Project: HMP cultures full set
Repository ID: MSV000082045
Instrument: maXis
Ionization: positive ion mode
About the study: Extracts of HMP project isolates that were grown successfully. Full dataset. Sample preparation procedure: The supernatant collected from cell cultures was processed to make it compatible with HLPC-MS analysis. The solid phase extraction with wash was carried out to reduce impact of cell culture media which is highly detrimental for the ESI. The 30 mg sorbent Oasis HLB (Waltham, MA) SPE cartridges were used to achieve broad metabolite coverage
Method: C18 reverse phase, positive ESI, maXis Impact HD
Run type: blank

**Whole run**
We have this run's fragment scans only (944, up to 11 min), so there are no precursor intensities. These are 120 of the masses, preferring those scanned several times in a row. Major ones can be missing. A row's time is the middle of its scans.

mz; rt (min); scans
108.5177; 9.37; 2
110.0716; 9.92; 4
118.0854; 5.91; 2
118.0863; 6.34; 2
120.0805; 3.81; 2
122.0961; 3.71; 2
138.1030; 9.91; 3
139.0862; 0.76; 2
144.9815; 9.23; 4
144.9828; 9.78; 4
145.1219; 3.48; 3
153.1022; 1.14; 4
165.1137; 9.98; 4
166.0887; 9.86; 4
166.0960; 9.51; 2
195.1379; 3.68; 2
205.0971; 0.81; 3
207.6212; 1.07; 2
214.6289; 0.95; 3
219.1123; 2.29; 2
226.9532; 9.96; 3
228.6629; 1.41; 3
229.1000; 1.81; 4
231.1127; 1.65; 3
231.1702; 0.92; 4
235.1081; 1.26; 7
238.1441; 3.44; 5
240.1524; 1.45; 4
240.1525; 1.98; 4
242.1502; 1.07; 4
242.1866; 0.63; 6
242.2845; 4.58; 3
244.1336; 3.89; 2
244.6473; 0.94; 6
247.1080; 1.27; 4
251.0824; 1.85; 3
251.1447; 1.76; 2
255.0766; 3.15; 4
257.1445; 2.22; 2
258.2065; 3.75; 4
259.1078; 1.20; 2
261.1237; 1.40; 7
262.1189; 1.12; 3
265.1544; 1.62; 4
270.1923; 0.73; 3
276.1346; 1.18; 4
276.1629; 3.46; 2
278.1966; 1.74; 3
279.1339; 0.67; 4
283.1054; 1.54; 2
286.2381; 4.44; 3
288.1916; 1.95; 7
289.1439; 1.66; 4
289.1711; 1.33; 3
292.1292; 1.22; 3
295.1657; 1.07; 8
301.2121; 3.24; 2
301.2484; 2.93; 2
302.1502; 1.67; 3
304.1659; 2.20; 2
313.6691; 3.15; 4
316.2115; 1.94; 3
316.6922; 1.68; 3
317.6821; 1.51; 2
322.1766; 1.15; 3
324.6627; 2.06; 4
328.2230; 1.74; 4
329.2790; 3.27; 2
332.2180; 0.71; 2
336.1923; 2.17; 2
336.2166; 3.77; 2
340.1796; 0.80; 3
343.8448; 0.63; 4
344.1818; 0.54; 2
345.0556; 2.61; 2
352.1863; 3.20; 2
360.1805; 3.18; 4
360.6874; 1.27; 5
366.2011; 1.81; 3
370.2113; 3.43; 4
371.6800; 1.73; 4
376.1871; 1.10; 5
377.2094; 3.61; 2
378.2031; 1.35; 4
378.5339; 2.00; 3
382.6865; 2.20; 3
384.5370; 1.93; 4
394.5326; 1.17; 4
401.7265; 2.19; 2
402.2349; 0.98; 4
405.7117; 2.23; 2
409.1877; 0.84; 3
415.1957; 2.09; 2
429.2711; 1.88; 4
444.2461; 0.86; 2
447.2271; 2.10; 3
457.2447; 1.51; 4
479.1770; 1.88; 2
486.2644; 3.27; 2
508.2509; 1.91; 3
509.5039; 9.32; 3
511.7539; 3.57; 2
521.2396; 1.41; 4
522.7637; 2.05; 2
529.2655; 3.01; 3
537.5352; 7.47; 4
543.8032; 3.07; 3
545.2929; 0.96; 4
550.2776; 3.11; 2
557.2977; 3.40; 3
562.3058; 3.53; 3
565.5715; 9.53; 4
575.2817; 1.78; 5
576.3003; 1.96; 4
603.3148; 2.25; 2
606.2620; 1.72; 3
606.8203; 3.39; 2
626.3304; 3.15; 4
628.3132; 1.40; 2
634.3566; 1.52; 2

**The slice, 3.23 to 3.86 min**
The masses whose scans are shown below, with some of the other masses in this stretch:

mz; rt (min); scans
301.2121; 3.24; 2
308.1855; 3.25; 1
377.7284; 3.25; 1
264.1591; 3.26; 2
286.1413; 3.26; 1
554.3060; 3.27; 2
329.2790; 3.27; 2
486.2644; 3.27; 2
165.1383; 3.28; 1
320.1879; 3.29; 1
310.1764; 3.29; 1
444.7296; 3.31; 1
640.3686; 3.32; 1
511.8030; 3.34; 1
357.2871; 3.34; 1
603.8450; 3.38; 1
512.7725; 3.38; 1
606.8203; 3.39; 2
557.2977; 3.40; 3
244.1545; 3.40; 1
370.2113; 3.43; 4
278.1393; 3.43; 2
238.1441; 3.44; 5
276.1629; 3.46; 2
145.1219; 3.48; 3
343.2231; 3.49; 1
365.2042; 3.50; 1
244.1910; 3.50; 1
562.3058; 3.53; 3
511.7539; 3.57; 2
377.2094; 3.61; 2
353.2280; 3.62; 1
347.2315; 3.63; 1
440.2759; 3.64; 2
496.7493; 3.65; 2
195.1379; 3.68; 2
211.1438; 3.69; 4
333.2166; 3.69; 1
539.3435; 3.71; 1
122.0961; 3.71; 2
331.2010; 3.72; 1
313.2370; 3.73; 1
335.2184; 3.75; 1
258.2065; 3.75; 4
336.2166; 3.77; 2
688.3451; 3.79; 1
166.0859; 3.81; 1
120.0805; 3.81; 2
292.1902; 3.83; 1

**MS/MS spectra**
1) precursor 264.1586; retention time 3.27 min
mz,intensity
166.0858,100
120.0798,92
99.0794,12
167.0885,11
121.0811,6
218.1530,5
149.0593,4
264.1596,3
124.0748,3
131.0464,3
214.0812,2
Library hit: Phe-C6:0; C15H21NO3; [M+H]+; CCCCCC(=O)NC(Cc1ccccc1)C(=O)O.
Fragment ions:
  264.1596 C15H22NO3+ (precursor)
  218.1530 C14H20NO+
  166.0858 C9H12NO2+ (piece *NC(Cc1ccccc1)C(=O)O)
  149.0593 C9H9O2+ (piece *C(Cc1ccccc1)C(=O)O)
  120.0798 C8H10N+ phenylalanine immonium
  99.0794 C6H11O+ (piece *C(=O)CCCCC)

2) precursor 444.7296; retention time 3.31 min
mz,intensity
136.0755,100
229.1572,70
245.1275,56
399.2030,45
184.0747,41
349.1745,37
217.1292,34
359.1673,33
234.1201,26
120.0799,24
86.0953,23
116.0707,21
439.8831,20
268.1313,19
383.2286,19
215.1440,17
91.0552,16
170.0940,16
Fragments with one fitting formula: 136.0755 C8H10NO+, 120.0799 C8H10N+, 116.0707 C5H10NO2+. Possible markers: 136.0755 (tyrosine immonium), 120.0799 (phenylalanine immonium). No confident formula. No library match.

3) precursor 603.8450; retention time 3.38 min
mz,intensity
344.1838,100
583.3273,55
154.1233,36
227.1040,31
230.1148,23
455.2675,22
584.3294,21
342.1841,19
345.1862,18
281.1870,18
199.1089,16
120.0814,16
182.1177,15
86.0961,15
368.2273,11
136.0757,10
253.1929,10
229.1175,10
Fragments with one fitting formula: 136.0757 C8H10NO+, 86.0961 C5H12N+. Possible markers: 86.0961 (leucine or isoleucine immonium). No confident formula. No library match.

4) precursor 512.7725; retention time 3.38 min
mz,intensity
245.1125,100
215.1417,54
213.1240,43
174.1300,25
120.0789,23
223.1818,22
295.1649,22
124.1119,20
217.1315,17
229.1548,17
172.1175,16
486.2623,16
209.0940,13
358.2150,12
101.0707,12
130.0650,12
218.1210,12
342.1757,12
Fragments with one fitting formula: 130.0650 C9H8N+, 124.1119 C8H14N+, 101.0707 C4H9N2O+. No confident formula. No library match.

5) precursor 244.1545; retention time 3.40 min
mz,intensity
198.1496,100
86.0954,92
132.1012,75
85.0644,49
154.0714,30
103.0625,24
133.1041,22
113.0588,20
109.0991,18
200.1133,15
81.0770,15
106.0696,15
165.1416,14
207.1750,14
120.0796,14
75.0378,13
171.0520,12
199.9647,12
Ion formula C12H22NO4+; adduct and structure open.

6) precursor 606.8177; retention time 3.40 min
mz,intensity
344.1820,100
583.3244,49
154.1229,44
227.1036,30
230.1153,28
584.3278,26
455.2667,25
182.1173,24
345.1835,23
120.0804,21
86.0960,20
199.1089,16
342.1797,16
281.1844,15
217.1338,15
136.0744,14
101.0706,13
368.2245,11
Fragments with one fitting formula: 154.1229 C9H16NO+, 120.0804 C8H10N+, 101.0706 C4H9N2O+, 86.0960 C5H12N+. Possible markers: 120.0804 (phenylalanine immonium), 86.0960 (leucine or isoleucine immonium). No confident formula. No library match.

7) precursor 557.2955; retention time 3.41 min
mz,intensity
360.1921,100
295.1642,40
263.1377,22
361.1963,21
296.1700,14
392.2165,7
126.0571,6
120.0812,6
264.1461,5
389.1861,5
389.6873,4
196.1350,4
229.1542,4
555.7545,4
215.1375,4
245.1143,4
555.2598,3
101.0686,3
Likely formula C29H40N4O7 ([M+H]+, ion C29H41N4O7+).
Fragment ions:
  392.2165 C20H30N3O5+
  295.1642 C15H23N2O4+
  263.1377 C14H19N2O3+
  229.1542 C11H21N2O3+
  215.1375 C10H19N2O3+
  120.0812 C8H10N+

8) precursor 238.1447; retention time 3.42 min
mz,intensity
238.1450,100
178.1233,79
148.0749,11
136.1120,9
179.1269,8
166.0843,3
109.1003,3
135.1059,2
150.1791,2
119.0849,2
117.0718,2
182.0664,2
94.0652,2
Mass differences fit C2H4O2 to 178.1233. Fragments with one fitting formula: 136.1120 C9H14N+. No confident formula. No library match.

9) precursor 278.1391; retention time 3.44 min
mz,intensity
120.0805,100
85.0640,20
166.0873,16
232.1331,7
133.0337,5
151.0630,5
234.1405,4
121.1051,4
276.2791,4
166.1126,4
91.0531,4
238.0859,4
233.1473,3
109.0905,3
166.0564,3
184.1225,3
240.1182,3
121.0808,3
Likely formula C15H19NO4 ([M+H]+, ion C15H20NO4+). Class: Carboxylic acids and derivatives. This scan alone may not settle the call.
Fragment ions:
  232.1331 C14H18NO2+
  120.0805 C8H10N+
  85.0640 C5H9O+

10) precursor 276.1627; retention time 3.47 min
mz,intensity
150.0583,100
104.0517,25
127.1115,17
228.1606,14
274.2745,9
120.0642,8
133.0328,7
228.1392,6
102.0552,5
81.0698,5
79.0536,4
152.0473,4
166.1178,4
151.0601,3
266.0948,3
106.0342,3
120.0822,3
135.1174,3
Likely Met-C8:0, CCCCCCCC(=O)NC(CCSC)C(=O)O or a close isomer (C13H25NO3S, [M+H]+). This scan alone may not settle the call.
Chance of each structure for C13H25NO3S [M+H]+:
  Met-C8:0, CCCCCCCC(=O)NC(CCSC)C(=O)O, p=35%
  none of these, p=65%
Fragment ions:
  150.0583 C5H12NO2S+
  127.1115 C8H15O+
  120.0642 C4H10NO3+
  104.0517 C4H10NS+
  102.0552 C4H8NO2+
  81.0698 C6H9+

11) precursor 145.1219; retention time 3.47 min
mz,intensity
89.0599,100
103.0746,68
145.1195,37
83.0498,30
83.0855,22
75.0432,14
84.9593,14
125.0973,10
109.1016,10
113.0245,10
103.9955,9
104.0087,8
Likely formula C8H16O2 ([M+H]+, ion C8H17O2+). Class: Fatty Acyls.
Chance of each structure for C8H16O2 [M+H]+:
  octanoate, CCCCCCCC(=O)O, p=23%
  6-Methylheptanoic acid, CC(C)CCCCC(=O)O, p=5%
  Methyl heptanoate, CCCCCCC(=O)OC, p=4%
  none of these, p=68%
Fragment ions:
  109.1016 C8H13+
  103.0746 C5H11O2+
  83.0855 C6H11+
  83.0498 C5H7O+
  75.0432 C3H7O2+

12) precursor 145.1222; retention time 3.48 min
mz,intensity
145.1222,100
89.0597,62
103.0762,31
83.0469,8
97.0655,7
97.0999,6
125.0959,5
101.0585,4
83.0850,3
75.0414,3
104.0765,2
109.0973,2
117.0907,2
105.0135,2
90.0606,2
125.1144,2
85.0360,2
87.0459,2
Likely formula C8H16O2 ([M+H]+, ion C8H17O2+). Class: Fatty Acyls. This scan alone may not settle the call.
Chance of each structure for C8H16O2 [M+H]+:
  octanoate, CCCCCCCC(=O)O, p=41%
  6-Methylheptanoic acid, CC(C)CCCCC(=O)O, p=8%
  Methyl heptanoate, CCCCCCC(=O)OC, p=5%
  2-Methylheptanoic acid, CCCCCC(C)C(=O)O, p=4%
  5-Methylheptanoic acid, CCC(C)CCCC(=O)O, p=4%
  none of these, p=38%
Fragment ions:
  145.1222 C8H17O2+ (precursor)
  101.0585 C5H9O2+
  97.0999 C7H13+
  83.0850 C6H11+

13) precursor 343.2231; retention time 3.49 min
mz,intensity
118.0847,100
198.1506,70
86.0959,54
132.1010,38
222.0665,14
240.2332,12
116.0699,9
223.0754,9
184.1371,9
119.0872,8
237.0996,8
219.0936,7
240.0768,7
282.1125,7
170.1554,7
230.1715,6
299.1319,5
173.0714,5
Ion formula C17H31N2O5+; adduct and structure open. This scan alone may not settle the call.

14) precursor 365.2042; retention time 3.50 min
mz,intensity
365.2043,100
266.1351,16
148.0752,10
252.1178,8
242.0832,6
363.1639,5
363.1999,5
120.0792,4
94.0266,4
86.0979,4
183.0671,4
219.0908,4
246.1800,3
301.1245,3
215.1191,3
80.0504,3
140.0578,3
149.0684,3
Tentative composition C17H30N2NaO5+. This ion alone may not settle the call.

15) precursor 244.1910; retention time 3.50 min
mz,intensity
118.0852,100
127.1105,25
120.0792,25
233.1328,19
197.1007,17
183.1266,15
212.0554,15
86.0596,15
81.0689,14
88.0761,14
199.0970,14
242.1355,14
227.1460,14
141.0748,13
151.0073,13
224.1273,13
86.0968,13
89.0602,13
Likely formula C13H25NO3 ([M+H]+, ion C13H26NO3+).

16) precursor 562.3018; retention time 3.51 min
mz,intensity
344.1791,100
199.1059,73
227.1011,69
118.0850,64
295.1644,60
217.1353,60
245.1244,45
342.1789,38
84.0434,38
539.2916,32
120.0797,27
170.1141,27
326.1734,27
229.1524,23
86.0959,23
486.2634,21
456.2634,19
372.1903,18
Fragments with one fitting formula: 120.0797 C8H10N+, 86.0959 C5H12N+, 84.0434 C4H6NO+. Possible markers: 120.0797 (phenylalanine immonium), 86.0959 (leucine or isoleucine immonium), 84.0434 (glutamate or glutamine fragment). No confident formula. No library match.

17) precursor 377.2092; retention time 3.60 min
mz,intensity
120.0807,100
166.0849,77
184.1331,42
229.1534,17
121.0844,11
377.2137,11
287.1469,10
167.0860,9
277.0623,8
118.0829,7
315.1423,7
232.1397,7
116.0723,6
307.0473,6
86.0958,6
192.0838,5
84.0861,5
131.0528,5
Fragments with one fitting formula: 120.0807 C8H10N+, 86.0958 C5H12N+. Possible markers: 120.0807 (phenylalanine immonium). No confident formula. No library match.

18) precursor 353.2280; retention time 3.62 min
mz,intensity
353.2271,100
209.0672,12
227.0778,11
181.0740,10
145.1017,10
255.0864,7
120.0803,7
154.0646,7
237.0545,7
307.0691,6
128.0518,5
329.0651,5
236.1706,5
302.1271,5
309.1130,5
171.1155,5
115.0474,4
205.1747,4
Fragments with one fitting formula: 120.0803 C8H10N+. Possible markers: 120.0803 (phenylalanine immonium). No confident formula. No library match.

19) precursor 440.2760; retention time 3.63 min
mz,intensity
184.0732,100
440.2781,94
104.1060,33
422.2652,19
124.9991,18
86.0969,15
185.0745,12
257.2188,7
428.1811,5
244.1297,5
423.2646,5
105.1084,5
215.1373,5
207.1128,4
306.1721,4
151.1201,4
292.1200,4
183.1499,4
Lipid: LPC 12:0 (C20H42NO7P, [M+H]+).
Fragment ions:
  440.2781 C20H43NO7P+ (precursor)
  422.2652 C20H41NO6P+
  244.1297 C8H23NO5P+
  207.1128 C9H20O3P+
  184.0732 C5H15NO4P+
  124.9991 C2H6O4P+
  104.1060 C5H14NO+
  86.0969 C5H12N+

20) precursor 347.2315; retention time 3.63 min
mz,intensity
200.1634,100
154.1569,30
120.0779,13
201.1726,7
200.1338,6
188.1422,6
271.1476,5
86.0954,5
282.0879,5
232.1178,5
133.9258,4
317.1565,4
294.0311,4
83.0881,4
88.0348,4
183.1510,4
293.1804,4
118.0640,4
Tentative composition C20H31N2O3+. This scan alone may not settle the call.
Fragment ions:
  200.1634 C11H22NO2+
  188.1422 C13H18N+
  86.0954 C5H12N+

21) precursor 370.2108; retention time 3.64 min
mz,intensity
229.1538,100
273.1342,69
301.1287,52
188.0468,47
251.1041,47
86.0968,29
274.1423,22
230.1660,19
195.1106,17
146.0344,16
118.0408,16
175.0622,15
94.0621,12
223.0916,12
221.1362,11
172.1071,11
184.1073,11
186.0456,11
Fragments with one fitting formula: 172.1071 C7H14N3O2+, 86.0968 C5H12N+. Possible markers: 86.0968 (leucine or isoleucine immonium). No confident formula. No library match.

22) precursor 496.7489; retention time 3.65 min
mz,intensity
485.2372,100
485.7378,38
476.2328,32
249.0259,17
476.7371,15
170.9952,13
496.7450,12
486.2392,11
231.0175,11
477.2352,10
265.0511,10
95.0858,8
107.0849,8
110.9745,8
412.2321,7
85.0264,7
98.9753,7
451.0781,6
Fragments with one fitting formula: 107.0849 C8H11+, 95.0858 C7H11+. No confident formula. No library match.

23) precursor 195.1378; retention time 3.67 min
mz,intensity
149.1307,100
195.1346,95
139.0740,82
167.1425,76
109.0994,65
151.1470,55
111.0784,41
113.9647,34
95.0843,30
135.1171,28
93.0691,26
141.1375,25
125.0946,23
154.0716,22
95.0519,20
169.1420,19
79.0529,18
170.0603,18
Mass differences fit CO to 167.1425, CO2 to 151.1470, C4H8 to 139.0740, C2H4O2 to 135.1171. Fragments with one fitting formula: 167.1425 C11H19O+, 151.1470 C11H19+, 135.1171 C10H15+, 93.0691 C7H9+. No confident formula. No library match.

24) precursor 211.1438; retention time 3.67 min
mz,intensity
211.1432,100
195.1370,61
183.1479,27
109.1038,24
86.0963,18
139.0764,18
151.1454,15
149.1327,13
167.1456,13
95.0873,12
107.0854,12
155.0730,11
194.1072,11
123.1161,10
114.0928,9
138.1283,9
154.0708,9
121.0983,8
Tentative composition C11H19N2O2+.

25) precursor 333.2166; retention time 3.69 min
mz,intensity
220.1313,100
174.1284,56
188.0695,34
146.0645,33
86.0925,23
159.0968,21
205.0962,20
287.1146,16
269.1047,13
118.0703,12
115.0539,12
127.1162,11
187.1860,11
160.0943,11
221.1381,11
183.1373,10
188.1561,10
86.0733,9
Tentative composition C19H29N2O3+. This scan alone may not settle the call.

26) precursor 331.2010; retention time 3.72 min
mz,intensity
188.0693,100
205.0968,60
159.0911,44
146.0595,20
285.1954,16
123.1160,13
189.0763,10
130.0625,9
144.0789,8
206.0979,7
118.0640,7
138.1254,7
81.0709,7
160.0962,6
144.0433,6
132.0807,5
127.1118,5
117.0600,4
Formula C19H26N2O3, ion [M+H]+. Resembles Trp-C8:0 (CCCCCCCC(=O)NC(Cc1c[nH]c2ccccc12)C(=O)O) but not peak for peak; possibly an isomer.
Fragment ions:
  285.1954 C18H25N2O+
  205.0968 C11H13N2O2+
  188.0693 C11H10NO2+
  159.0911 C10H11N2+
  146.0595 C9H8NO+
  132.0807 C9H10N+
  127.1118 C8H15O+
  118.0640 C8H8N+

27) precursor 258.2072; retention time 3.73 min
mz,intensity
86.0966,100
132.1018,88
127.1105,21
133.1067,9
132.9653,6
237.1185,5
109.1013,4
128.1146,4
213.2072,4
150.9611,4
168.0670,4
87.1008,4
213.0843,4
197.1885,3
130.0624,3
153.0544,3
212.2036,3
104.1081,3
Likely formula C14H27NO3 ([M+H]+, ion C14H28NO3+). Class: Carboxylic acids and derivatives.
Chance of each structure for C14H27NO3 [M+H]+:
  Leu-C8:0, CCCCCCCC(=O)NC(CC(C)C)C(=O)O, p=14%
  3-methyl-2-(octanoylamino)pentanoic acid, CCCCCCCC(=O)NC(C(=O)O)C(C)CC (in silico), p=6%
  none of these, p=80%
Fragment ions:
  132.1018 C6H14NO2+
  127.1105 C8H15O+
  109.1013 C8H13+
  86.0966 C5H12N+

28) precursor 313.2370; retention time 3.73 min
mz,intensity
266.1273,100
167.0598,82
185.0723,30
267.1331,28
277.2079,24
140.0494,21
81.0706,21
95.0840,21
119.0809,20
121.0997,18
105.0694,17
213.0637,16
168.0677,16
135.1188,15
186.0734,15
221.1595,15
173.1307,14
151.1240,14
Tentative composition C18H33O4+. This spectrum alone may not be enough to confirm it. Some main peaks are unassigned, so the spectrum may be mixed.

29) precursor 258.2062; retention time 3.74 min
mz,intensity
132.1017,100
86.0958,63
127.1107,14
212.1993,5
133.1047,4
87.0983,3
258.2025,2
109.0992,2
Likely formula C14H27NO3 ([M+H]+, ion C14H28NO3+). Class: Carboxylic acids and derivatives.
Chance of each structure for C14H27NO3 [M+H]+:
  Leu-C8:0, CCCCCCCC(=O)NC(CC(C)C)C(=O)O, p=14%
  3-methyl-2-(octanoylamino)pentanoic acid, CCCCCCCC(=O)NC(C(=O)O)C(C)CC (in silico), p=6%
  none of these, p=80%
Fragment ions:
  258.2025 C14H28NO3+ (precursor)
  212.1993 C13H26NO+
  132.1017 C6H14NO2+
  127.1107 C8H15O+
  86.0958 C5H12N+

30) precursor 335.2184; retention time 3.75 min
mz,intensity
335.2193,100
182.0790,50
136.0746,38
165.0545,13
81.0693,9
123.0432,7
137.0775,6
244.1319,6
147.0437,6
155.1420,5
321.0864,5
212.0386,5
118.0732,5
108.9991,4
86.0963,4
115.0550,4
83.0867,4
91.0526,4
Fragments with one fitting formula: 86.0963 C5H12N+, 81.0693 C6H9+. No confident formula. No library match.

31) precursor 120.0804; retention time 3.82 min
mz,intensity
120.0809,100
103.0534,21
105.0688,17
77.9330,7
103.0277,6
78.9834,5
Ion formula C8H10N+; adduct and structure open.

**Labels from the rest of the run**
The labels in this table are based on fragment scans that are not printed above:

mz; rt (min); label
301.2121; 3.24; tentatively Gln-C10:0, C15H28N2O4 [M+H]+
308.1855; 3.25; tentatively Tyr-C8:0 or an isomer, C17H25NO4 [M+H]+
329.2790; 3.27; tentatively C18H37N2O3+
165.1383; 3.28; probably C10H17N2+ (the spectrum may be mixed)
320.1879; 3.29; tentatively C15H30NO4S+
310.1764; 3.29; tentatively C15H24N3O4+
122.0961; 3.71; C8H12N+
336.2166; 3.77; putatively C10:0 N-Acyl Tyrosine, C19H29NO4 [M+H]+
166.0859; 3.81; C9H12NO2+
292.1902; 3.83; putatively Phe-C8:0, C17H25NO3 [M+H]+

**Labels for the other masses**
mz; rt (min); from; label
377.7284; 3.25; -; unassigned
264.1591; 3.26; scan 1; putatively Phe-C6:0, C15H21NO3 [M+H]+
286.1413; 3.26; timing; probably [M+Na]+ of the molecule that gives 264.1591 (putatively Phe-C6:0)
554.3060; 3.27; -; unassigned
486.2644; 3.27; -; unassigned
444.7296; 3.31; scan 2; unassigned
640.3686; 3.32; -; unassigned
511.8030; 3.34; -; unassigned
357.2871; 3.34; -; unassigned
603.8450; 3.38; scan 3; unassigned
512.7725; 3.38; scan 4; unassigned
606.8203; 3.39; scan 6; unassigned
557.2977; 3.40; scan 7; probably C29H40N4O7 [M+H]+
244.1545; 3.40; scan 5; probably C12H22NO4+
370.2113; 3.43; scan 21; unassigned
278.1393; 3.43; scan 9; probably C15H19NO4 [M+H]+
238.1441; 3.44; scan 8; unassigned
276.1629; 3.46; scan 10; likely Met-C8:0 or an isomer, C13H25NO3S [M+H]+
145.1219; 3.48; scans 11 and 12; probably C8H16O2 [M+H]+
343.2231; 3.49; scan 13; probably C17H31N2O5+
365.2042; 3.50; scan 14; tentatively C17H30N2NaO5+
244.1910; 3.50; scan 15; probably C13H25NO3 [M+H]+
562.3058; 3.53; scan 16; unassigned
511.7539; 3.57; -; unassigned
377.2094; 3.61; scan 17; unassigned
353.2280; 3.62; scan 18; unassigned
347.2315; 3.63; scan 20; tentatively C20H31N2O3+
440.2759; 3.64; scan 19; LPC 12:0, C20H42NO7P [M+H]+
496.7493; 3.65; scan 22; unassigned
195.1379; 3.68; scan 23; unassigned
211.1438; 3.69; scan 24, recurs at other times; tentatively C11H19N2O2+ (perhaps background, or a peak's tail)
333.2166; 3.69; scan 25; tentatively C19H29N2O3+
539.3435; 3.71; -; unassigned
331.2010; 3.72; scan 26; tentatively Trp-C8:0 or an isomer, C19H26N2O3 [M+H]+
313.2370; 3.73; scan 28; tentatively C18H33O4+ (the spectrum may be mixed)
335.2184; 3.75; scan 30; unassigned
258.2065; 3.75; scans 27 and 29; probably C14H27NO3 [M+H]+
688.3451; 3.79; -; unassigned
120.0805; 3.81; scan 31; probably C8H10N+

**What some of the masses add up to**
- At 3.26 min, 2 masses probably come from one molecule, putatively Phe-C6:0 (C15H21NO3): 264.1591 [M+H]+ and 286.1413 [M+Na]+.